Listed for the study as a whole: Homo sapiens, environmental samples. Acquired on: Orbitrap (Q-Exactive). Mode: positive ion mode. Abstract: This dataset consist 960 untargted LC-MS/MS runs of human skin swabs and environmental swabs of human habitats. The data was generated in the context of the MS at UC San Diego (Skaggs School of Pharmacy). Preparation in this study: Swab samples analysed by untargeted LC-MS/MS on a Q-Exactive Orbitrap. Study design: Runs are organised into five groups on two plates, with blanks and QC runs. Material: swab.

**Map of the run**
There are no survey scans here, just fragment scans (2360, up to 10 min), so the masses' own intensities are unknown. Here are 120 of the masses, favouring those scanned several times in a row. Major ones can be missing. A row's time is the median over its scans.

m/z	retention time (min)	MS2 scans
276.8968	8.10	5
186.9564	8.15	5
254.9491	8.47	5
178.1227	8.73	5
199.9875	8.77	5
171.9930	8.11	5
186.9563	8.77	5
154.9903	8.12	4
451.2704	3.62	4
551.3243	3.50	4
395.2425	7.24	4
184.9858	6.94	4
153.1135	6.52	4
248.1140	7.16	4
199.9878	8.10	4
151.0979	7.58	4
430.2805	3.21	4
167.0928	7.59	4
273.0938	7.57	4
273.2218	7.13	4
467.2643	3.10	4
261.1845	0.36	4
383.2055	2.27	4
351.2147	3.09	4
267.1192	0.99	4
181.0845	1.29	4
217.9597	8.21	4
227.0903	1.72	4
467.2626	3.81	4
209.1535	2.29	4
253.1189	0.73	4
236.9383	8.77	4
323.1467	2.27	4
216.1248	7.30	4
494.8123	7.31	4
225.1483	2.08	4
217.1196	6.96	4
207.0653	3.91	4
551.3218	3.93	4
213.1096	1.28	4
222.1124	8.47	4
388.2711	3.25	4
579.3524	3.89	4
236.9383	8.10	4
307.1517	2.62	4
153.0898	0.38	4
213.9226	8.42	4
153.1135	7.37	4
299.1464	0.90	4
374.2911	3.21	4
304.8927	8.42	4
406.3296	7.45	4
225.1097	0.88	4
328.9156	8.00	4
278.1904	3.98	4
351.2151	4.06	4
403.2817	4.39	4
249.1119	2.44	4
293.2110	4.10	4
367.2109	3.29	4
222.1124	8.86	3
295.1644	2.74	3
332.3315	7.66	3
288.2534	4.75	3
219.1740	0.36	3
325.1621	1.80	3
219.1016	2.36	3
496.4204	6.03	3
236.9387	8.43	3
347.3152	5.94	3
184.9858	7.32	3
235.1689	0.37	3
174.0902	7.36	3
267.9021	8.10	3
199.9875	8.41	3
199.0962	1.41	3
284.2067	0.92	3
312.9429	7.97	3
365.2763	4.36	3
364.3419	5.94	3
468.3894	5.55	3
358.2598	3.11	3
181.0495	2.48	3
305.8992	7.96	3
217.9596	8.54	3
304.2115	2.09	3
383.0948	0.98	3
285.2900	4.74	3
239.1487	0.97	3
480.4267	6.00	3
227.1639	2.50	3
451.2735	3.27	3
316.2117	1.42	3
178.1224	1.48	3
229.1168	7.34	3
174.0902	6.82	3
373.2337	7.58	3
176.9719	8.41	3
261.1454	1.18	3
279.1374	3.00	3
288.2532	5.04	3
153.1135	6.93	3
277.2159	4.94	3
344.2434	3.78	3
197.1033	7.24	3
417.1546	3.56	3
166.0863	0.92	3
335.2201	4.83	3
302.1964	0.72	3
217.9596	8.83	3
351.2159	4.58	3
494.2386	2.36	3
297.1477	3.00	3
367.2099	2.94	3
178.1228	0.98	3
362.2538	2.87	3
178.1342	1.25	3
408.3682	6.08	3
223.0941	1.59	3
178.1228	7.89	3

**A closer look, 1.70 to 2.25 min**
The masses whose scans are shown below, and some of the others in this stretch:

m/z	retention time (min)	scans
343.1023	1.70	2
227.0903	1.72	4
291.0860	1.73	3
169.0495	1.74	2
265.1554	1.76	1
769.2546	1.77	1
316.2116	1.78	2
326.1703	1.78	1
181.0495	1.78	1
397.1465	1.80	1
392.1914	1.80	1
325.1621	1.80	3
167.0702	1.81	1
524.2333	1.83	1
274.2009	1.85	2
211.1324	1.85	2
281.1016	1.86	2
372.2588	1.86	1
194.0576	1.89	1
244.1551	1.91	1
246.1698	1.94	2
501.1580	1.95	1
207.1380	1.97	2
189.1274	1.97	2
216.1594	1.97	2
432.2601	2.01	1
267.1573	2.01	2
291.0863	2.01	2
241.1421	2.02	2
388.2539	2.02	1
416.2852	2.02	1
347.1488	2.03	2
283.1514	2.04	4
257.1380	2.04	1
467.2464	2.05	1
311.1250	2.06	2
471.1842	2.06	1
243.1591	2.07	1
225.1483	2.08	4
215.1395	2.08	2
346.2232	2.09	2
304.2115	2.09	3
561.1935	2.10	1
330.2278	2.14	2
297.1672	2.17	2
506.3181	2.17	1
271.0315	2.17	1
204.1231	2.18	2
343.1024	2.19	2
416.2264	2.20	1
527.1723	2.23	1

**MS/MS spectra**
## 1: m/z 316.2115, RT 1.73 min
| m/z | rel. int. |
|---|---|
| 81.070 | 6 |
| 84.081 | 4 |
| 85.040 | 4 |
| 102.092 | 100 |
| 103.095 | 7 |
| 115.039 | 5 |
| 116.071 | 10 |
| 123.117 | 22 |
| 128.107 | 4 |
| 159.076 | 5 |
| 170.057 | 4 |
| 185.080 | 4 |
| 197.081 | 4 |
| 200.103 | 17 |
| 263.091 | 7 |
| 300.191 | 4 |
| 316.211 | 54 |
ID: Likely formula C16H29NO5 ([M+H]+, ion C16H30NO5+).
Assigned peaks: 316.211 = C16H30NO5+ precursor; 185.080 = C9H13O4+; 123.117 = C9H15+; 116.071 = C5H10NO2+; 115.039 = C5H7O3+; 102.092 = C5H12NO+; 81.070 = C6H9+
Chance of each structure for C16H29NO5 [M+H]+: COC(=O)CCC(=O)OCCN1C(C)(C)CC(O)CC1(C)C (13%); something else (87%)

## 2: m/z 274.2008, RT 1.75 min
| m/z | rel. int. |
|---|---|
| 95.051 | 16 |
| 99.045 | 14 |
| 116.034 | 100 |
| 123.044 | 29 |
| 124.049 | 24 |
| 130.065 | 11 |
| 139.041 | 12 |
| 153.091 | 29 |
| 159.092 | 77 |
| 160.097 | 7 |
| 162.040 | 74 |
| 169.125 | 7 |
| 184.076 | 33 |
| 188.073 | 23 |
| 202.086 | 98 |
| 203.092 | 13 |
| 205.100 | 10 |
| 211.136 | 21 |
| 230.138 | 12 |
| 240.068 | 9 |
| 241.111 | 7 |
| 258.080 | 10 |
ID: Fragments with one fitting formula: 159.092 C10H11N2+, 116.034 C4H6NO3+. No formula scored well. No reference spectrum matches.

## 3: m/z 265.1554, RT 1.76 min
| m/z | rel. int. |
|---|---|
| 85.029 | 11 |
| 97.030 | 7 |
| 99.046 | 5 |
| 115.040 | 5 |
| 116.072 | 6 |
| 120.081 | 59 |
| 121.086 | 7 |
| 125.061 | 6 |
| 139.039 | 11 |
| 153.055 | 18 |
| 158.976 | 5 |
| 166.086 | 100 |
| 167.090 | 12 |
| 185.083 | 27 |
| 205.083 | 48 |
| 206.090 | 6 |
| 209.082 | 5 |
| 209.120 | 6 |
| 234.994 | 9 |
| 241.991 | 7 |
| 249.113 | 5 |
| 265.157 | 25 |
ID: Likely formula C14H20N2O3 ([M+H]+, ion C14H21N2O3+). Class: Carboxylic acids and derivatives.
Assigned peaks: 265.157 = C14H21N2O3+ precursor; 185.083 = C12H11NO+•; 166.086 = C9H12NO2+; 153.055 = C8H9O3+; 139.039 = C7H7O3+; 120.081 = C8H10N+; 85.029 = C4H5O2+
Chance of each structure for C14H20N2O3 [M+H]+: Valylphenylalanine, CC(C)C(N)C(=O)NC(Cc1ccccc1)C(=O)O (11%); something else (89%)

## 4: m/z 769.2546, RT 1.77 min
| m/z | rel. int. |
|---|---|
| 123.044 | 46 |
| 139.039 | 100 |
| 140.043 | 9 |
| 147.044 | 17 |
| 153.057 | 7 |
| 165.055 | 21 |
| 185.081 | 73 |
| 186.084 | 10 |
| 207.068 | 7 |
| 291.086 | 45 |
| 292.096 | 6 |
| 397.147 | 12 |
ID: Tentative composition C35H45O19+.
Assigned peaks: 291.086 = C15H15O6+; 185.081 = C9H13O4+; 165.055 = C9H9O3+; 147.044 = C9H7O2+; 139.039 = C7H7O3+; 123.044 = C7H7O2+

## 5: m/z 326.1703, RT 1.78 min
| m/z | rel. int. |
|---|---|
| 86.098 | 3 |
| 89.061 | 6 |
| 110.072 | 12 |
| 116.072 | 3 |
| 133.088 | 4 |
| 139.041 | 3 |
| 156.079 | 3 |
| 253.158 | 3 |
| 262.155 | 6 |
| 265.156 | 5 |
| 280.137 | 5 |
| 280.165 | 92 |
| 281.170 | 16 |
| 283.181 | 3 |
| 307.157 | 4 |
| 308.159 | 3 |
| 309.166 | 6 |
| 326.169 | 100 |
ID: Precursor loses CH2O2 to 280.165. Candidate ion formulas, none certain: C15H24N3O5+, score 0.70. Top candidate: [M+H]+ of C15H23N3O5. If C15H24N3O5+: fragments: 280.165 C14H22N3O3+, 265.156 C14H21N2O3+, 262.155 C14H20N3O2+, 110.072 C5H8N3+. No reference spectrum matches.

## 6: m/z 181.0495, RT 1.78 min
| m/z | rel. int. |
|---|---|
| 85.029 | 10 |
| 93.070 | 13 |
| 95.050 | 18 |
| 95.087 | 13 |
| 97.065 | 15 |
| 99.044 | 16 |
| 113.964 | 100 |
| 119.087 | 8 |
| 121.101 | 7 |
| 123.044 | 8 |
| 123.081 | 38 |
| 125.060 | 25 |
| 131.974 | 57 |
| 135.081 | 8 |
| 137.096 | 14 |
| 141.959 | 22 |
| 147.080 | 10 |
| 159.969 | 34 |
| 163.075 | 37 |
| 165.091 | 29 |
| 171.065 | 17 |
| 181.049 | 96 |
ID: The ion is C9H9O4+. Possibly formed in the source. Some main peaks are unassigned, so the spectrum may be mixed.

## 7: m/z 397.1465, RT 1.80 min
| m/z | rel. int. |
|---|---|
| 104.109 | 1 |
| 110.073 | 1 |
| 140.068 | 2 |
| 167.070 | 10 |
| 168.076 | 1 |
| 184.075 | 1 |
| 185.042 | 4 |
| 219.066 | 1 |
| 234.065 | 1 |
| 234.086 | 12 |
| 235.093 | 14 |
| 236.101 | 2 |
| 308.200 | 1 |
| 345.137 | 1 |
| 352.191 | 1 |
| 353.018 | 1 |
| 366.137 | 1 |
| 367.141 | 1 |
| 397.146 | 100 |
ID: [M+Na]+ of C17H26O9; a weak lead is Dihydrosyringin, COc1cc(CCCO)cc(OC)c1OC1OC(CO)C(O)C(O)C1O or something close to it.
Assigned peaks: 397.146 = C17H26NaO9+ precursor; 235.093 = C11H16NaO4+; 234.086 = C11H15NaO4+•; 185.042 = C6H10NaO5+; 167.070 = C9H11O3+
Chance of each structure for C17H26O9 [M+Na]+: Dihydrosyringin, COc1cc(CCCO)cc(OC)c1OC1OC(CO)C(O)C(O)C1O (41%); something else (59%)

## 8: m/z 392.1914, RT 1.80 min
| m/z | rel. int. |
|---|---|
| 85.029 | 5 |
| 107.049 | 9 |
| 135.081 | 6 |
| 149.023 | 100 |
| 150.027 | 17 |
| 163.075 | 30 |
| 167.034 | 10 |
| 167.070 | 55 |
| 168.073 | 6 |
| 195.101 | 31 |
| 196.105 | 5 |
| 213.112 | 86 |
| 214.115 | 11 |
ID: Appears at about the same time as scan 7, and together they fit one molecule, C17H26O9, as [M+Na]+ there and [M+NH4]+ here. [M+NH4]+ of C17H26O9; a weak lead is Dihydrosyringin, COc1cc(CCCO)cc(OC)c1OC1OC(CO)C(O)C(O)C1O or something close to it. Class: Organooxygen compounds.
Assigned peaks: 213.112 = C11H17O4+; 195.101 = C11H15O3+; 167.070 = C9H11O3+; 167.034 = C8H7O4+; 163.075 = C10H11O2+; 149.023 = C8H5O3+; 135.081 = C9H11O+; 107.049 = C7H7O+; 85.029 = C4H5O2+

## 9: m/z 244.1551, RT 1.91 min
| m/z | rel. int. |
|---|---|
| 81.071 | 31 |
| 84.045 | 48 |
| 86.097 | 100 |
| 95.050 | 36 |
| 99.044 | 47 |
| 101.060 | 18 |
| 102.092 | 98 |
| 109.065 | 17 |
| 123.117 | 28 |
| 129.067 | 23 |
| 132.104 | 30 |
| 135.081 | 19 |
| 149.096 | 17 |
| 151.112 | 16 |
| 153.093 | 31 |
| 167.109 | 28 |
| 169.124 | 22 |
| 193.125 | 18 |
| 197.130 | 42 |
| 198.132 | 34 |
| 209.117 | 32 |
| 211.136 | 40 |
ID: Tentative composition C12H22NO4+. This scan alone may not settle the call.
Assigned peaks: 209.117 = C12H17O3+; 151.112 = C10H15O+; 149.096 = C10H13O+; 135.081 = C9H11O+; 123.117 = C9H15+; 109.065 = C7H9O+; 102.092 = C5H12NO+; 101.060 = C5H9O2+; 99.044 = C5H7O2+; 95.050 = C6H7O+; 86.097 = C5H12N+; 84.045 = C4H6NO+; 81.071 = C6H9+

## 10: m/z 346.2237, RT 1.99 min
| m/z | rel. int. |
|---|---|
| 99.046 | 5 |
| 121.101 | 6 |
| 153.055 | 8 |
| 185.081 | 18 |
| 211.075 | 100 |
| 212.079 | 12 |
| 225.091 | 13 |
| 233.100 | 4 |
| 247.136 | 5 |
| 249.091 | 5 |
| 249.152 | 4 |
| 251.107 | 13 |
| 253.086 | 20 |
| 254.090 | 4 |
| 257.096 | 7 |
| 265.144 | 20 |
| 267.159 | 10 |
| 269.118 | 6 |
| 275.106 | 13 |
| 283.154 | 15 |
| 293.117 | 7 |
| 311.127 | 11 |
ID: Fragments with one fitting formula: 121.101 C9H13+. No formula scored well. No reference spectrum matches.

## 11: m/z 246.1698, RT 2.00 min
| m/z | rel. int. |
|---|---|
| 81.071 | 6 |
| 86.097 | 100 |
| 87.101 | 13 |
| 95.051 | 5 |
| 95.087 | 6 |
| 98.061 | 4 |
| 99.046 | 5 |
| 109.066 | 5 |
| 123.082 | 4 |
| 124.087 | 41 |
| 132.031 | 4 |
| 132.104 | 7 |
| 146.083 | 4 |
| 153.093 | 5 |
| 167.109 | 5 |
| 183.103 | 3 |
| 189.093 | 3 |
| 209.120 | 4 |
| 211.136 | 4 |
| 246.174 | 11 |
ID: The ion is C12H24NO4+. This scan alone may not settle the call.
Assigned peaks: 86.097 = C5H12N+

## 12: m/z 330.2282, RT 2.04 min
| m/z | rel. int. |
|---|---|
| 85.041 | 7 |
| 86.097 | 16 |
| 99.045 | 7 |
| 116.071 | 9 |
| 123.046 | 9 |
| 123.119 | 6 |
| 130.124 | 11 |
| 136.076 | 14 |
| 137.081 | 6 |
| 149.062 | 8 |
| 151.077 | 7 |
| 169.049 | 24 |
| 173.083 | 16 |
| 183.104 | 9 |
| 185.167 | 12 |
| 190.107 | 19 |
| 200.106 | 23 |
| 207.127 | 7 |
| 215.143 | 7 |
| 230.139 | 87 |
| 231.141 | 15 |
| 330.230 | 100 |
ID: Tentative composition C17H32NO5+. This scan alone may not settle the call.
Assigned peaks: 330.230 = C17H32NO5+ precursor; 230.139 = C11H20NO4+; 215.143 = C15H19O+; 190.107 = C8H16NO4+; 173.083 = C11H11NO+•; 169.049 = C8H9O4+; 136.076 = C8H10NO+; 116.071 = C5H10NO2+; 86.097 = C5H12N+

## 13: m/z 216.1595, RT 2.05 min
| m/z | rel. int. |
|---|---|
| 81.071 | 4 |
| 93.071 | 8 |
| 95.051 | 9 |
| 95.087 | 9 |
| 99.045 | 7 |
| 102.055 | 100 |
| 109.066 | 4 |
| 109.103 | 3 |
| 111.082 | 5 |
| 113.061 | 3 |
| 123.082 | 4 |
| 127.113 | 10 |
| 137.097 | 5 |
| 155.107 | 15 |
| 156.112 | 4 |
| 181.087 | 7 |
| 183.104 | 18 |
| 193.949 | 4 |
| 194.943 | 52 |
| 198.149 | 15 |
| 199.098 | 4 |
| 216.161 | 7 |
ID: Likely formula C11H21NO3 ([M+H]+, ion C11H22NO3+).
Assigned peaks: 216.161 = C11H22NO3+ precursor; 198.149 = C11H20NO2+; 155.107 = C9H15O2+; 137.097 = C9H13O+; 102.055 = C4H8NO2+; 99.045 = C5H7O2+; 81.071 = C6H9+

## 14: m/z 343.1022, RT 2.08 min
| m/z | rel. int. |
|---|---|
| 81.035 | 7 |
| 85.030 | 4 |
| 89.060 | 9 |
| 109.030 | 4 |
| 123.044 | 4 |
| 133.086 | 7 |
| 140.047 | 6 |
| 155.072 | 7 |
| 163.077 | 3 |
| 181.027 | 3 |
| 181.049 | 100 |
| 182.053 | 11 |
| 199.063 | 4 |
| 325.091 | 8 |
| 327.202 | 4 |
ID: Likely formula C15H20O10 ([M+H-H2O]+, ion C15H19O9+). This scan alone may not settle the call.
Assigned peaks: 325.091 = C15H17O8+; 181.049 = C9H9O4+; 133.086 = C6H13O3+; 123.044 = C7H7O2+; 89.060 = C4H9O2+
Chance of each structure for C15H20O10 [M+H-H2O]+: COc1cc(C(=O)OCC2OC(O)C(O)C(O)C2O)cc(OC)c1O (41%); Benzoic acid + 1O, 2MeO, O-Hex, COc1cc(C(=O)OC2OC(CO)C(O)C(O)C2O)cc(OC)c1O (7%); COc1cc(C(=O)OC2C(O)OC(CO)C(O)C2O)cc(OC)c1O (3%); something else (49%)

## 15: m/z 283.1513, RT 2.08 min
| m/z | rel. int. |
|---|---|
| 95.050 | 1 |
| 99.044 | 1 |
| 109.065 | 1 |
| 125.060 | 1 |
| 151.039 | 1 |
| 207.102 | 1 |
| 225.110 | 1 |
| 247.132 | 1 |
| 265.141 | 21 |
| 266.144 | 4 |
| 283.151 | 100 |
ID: Likely formula C13H24O5 ([M+Na]+, ion C13H24NaO5+).
Assigned peaks: 283.151 = C13H24NaO5+ precursor; 265.141 = C13H22NaO4+; 225.110 = C10H18NaO4+; 99.044 = C5H7O2+; 95.050 = C6H7O+

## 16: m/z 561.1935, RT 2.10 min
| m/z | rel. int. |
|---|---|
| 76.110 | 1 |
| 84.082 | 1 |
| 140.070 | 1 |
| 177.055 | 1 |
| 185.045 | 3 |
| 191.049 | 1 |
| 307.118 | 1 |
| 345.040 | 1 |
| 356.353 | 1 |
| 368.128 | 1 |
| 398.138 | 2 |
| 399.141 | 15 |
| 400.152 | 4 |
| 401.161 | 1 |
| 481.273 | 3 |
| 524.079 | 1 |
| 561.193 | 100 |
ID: Likely formula C26H34O12 ([M+Na]+, ion C26H34NaO12+).
Assigned peaks: 561.193 = C26H34NaO12+ precursor; 401.161 = C22H25O7+; 400.152 = C22H24O7+•; 399.141 = C20H24NaO7+; 307.118 = C16H19O6+; 185.045 = C8H9O5+; 177.055 = C10H9O3+

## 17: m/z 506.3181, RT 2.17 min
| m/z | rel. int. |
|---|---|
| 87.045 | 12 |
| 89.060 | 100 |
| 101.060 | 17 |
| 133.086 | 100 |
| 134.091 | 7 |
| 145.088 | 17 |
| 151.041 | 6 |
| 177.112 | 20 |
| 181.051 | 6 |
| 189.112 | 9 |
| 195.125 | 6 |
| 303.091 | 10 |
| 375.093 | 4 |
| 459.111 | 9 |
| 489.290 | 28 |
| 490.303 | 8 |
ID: Likely formula C21H44O12 ([M+NH4]+, ion C21H48NO12+).
Assigned peaks: 489.290 = C21H45O12+; 189.112 = C9H17O4+; 177.112 = C8H17O4+; 133.086 = C6H13O3+; 101.060 = C5H9O2+; 89.060 = C4H9O2+; 87.045 = C4H7O2+
Chance of each structure for C21H44O12 [M+NH4]+: OCCOCCOCCOCCOCCOCC(O)COCCOCCOCCOCCO (in silico) (6%); OCCOCCOCCOCCOCCOCCOCC(O)COCCOCCOCCO (in silico) (6%); something else (88%)

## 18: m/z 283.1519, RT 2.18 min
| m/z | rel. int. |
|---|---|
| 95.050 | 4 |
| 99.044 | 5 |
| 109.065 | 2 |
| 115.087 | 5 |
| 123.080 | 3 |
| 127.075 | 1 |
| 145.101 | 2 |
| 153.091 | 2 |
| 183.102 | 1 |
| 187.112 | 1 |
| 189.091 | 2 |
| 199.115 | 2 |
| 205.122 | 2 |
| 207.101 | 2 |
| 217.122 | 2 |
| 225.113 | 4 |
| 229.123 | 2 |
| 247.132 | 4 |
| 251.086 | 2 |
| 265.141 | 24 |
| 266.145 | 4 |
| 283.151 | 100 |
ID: Tentative composition C13H24NaO5+. This scan alone may not settle the call.
Assigned peaks: 283.151 = C13H24NaO5+ precursor; 265.141 = C13H22NaO4+; 205.122 = C13H17O2+; 187.112 = C13H15O+; 183.102 = C10H15O3+; 153.091 = C9H13O2+; 145.101 = C11H13+; 127.075 = C7H11O2+; 123.080 = C8H11O+; 109.065 = C7H9O+; 99.044 = C5H7O2+; 95.050 = C6H7O+

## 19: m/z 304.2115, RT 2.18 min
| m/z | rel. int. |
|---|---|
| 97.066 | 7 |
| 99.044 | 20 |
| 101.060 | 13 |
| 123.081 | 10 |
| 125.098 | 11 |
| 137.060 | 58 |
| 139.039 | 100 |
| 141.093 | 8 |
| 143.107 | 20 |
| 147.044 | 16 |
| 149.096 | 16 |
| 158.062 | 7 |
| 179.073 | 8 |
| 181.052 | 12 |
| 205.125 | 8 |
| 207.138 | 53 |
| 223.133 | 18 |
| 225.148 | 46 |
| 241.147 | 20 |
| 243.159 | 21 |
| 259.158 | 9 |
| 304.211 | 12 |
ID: Likely formula C15H26O5 ([M+NH4]+, ion C15H30NO5+). This scan alone may not settle the call.
Assigned peaks: 304.211 = C15H30NO5+ precursor; 243.159 = C13H23O4+; 225.148 = C13H21O3+; 223.133 = C13H19O3+; 207.138 = C13H19O2+; 149.096 = C10H13O+; 147.044 = C9H7O2+; 143.107 = C8H15O2+; 139.039 = C7H7O3+; 137.060 = C8H9O2+; 123.081 = C8H11O+; 101.060 = C5H9O2+; 99.044 = C5H7O2+

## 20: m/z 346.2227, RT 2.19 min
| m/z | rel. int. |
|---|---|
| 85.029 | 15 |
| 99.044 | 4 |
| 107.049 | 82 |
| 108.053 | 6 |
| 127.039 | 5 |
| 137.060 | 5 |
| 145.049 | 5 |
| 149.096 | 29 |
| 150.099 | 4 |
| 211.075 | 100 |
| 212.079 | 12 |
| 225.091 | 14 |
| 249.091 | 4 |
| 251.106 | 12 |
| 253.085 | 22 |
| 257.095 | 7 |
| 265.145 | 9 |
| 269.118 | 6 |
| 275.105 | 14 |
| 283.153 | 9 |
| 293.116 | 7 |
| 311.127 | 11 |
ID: Tentative composition C17H32NO6+. This scan alone may not settle the call. Some main peaks are unassigned, so the spectrum may be mixed.

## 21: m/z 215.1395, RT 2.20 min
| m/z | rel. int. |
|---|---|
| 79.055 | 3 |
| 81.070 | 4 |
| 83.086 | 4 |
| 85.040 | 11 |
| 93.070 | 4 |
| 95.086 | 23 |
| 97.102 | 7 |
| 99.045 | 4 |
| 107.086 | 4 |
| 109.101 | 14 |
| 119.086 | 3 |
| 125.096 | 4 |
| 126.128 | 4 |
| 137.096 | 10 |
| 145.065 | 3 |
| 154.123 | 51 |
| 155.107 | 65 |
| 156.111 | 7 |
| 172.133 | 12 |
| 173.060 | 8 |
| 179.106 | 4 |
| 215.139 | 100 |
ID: Tentative composition C10H19N2O3+.
Assigned peaks: 215.139 = C10H19N2O3+ precursor; 172.133 = C9H18NO2+; 155.107 = C9H15O2+; 154.123 = C9H16NO+; 137.096 = C9H13O+; 126.128 = C8H16N+; 125.096 = C8H13O+; 119.086 = C9H11+; 109.101 = C8H13+; 107.086 = C8H11+; 99.045 = C5H7O2+; 97.102 = C7H13+; 95.086 = C7H11+; 93.070 = C7H9+; 85.040 = C3H5N2O+; 83.086 = C6H11+; 81.070 = C6H9+; 79.055 = C6H7+

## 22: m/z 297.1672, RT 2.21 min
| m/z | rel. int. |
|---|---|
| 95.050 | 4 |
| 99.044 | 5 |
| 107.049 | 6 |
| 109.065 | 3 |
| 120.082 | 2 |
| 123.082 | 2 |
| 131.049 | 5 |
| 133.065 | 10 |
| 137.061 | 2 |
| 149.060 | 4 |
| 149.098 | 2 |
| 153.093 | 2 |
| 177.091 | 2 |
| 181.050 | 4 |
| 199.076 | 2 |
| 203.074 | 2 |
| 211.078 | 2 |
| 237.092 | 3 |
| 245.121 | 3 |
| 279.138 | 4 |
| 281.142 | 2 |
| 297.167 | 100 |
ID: Fragments with one fitting formula: 99.044 C5H7O2+, 95.050 C6H7O+. No formula scored well. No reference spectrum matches.

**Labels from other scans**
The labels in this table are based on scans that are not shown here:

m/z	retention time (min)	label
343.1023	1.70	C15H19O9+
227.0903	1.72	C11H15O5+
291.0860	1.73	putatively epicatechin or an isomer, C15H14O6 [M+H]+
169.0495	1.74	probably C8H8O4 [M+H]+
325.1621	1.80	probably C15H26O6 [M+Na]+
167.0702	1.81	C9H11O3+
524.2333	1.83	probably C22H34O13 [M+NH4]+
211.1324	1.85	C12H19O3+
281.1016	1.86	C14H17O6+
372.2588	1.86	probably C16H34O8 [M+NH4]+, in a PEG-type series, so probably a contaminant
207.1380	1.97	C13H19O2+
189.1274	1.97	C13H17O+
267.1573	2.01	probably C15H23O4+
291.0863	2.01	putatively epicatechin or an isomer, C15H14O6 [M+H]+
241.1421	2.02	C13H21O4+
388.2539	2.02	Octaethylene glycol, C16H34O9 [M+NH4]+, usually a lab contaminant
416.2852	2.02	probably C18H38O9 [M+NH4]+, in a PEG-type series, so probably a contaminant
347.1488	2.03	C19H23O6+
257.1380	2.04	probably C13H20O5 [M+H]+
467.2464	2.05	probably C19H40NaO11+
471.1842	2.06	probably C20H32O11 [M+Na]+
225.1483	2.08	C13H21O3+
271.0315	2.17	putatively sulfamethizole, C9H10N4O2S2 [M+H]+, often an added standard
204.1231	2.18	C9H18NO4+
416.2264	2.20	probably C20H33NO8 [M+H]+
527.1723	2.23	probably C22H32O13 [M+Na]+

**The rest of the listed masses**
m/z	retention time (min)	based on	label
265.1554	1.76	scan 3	probably C14H20N2O3 [M+H]+
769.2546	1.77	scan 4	tentatively C35H45O19+
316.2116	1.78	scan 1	probably C16H29NO5 [M+H]+
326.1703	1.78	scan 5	no label
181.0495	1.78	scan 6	probably C9H9O4+ (the spectrum may be mixed)
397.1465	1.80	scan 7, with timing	probably [M+Na]+ of the molecule that gives 392.1914 (tentatively Dihydrosyringin or an isomer)
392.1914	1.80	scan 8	tentatively Dihydrosyringin or an isomer, C17H26O9 [M+NH4]+
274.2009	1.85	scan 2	no label
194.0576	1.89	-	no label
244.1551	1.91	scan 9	tentatively C12H22NO4+
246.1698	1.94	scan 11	probably C12H24NO4+
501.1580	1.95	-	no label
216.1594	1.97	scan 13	probably C11H21NO3 [M+H]+
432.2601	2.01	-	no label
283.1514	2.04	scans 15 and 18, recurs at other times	probably C13H24O5 [M+Na]+ (perhaps background, or a peak's tail)
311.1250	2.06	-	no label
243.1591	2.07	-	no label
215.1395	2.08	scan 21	tentatively C10H19N2O3+
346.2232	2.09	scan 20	tentatively C17H32NO6+ (the spectrum may be mixed)
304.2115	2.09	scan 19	probably C15H26O5 [M+NH4]+
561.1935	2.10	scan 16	probably C26H34O12 [M+Na]+
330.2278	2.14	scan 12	tentatively C17H32NO5+
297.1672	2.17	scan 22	no label
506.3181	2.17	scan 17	probably C21H44O12 [M+NH4]+
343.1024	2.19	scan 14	probably C15H20O10 [M+H-H2O]+

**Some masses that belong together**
- At 1.80 min, 2 masses probably come from one molecule, tentatively Dihydrosyringin or an isomer (C17H26O9): 392.1914 [M+NH4]+ and 397.1465 [M+Na]+.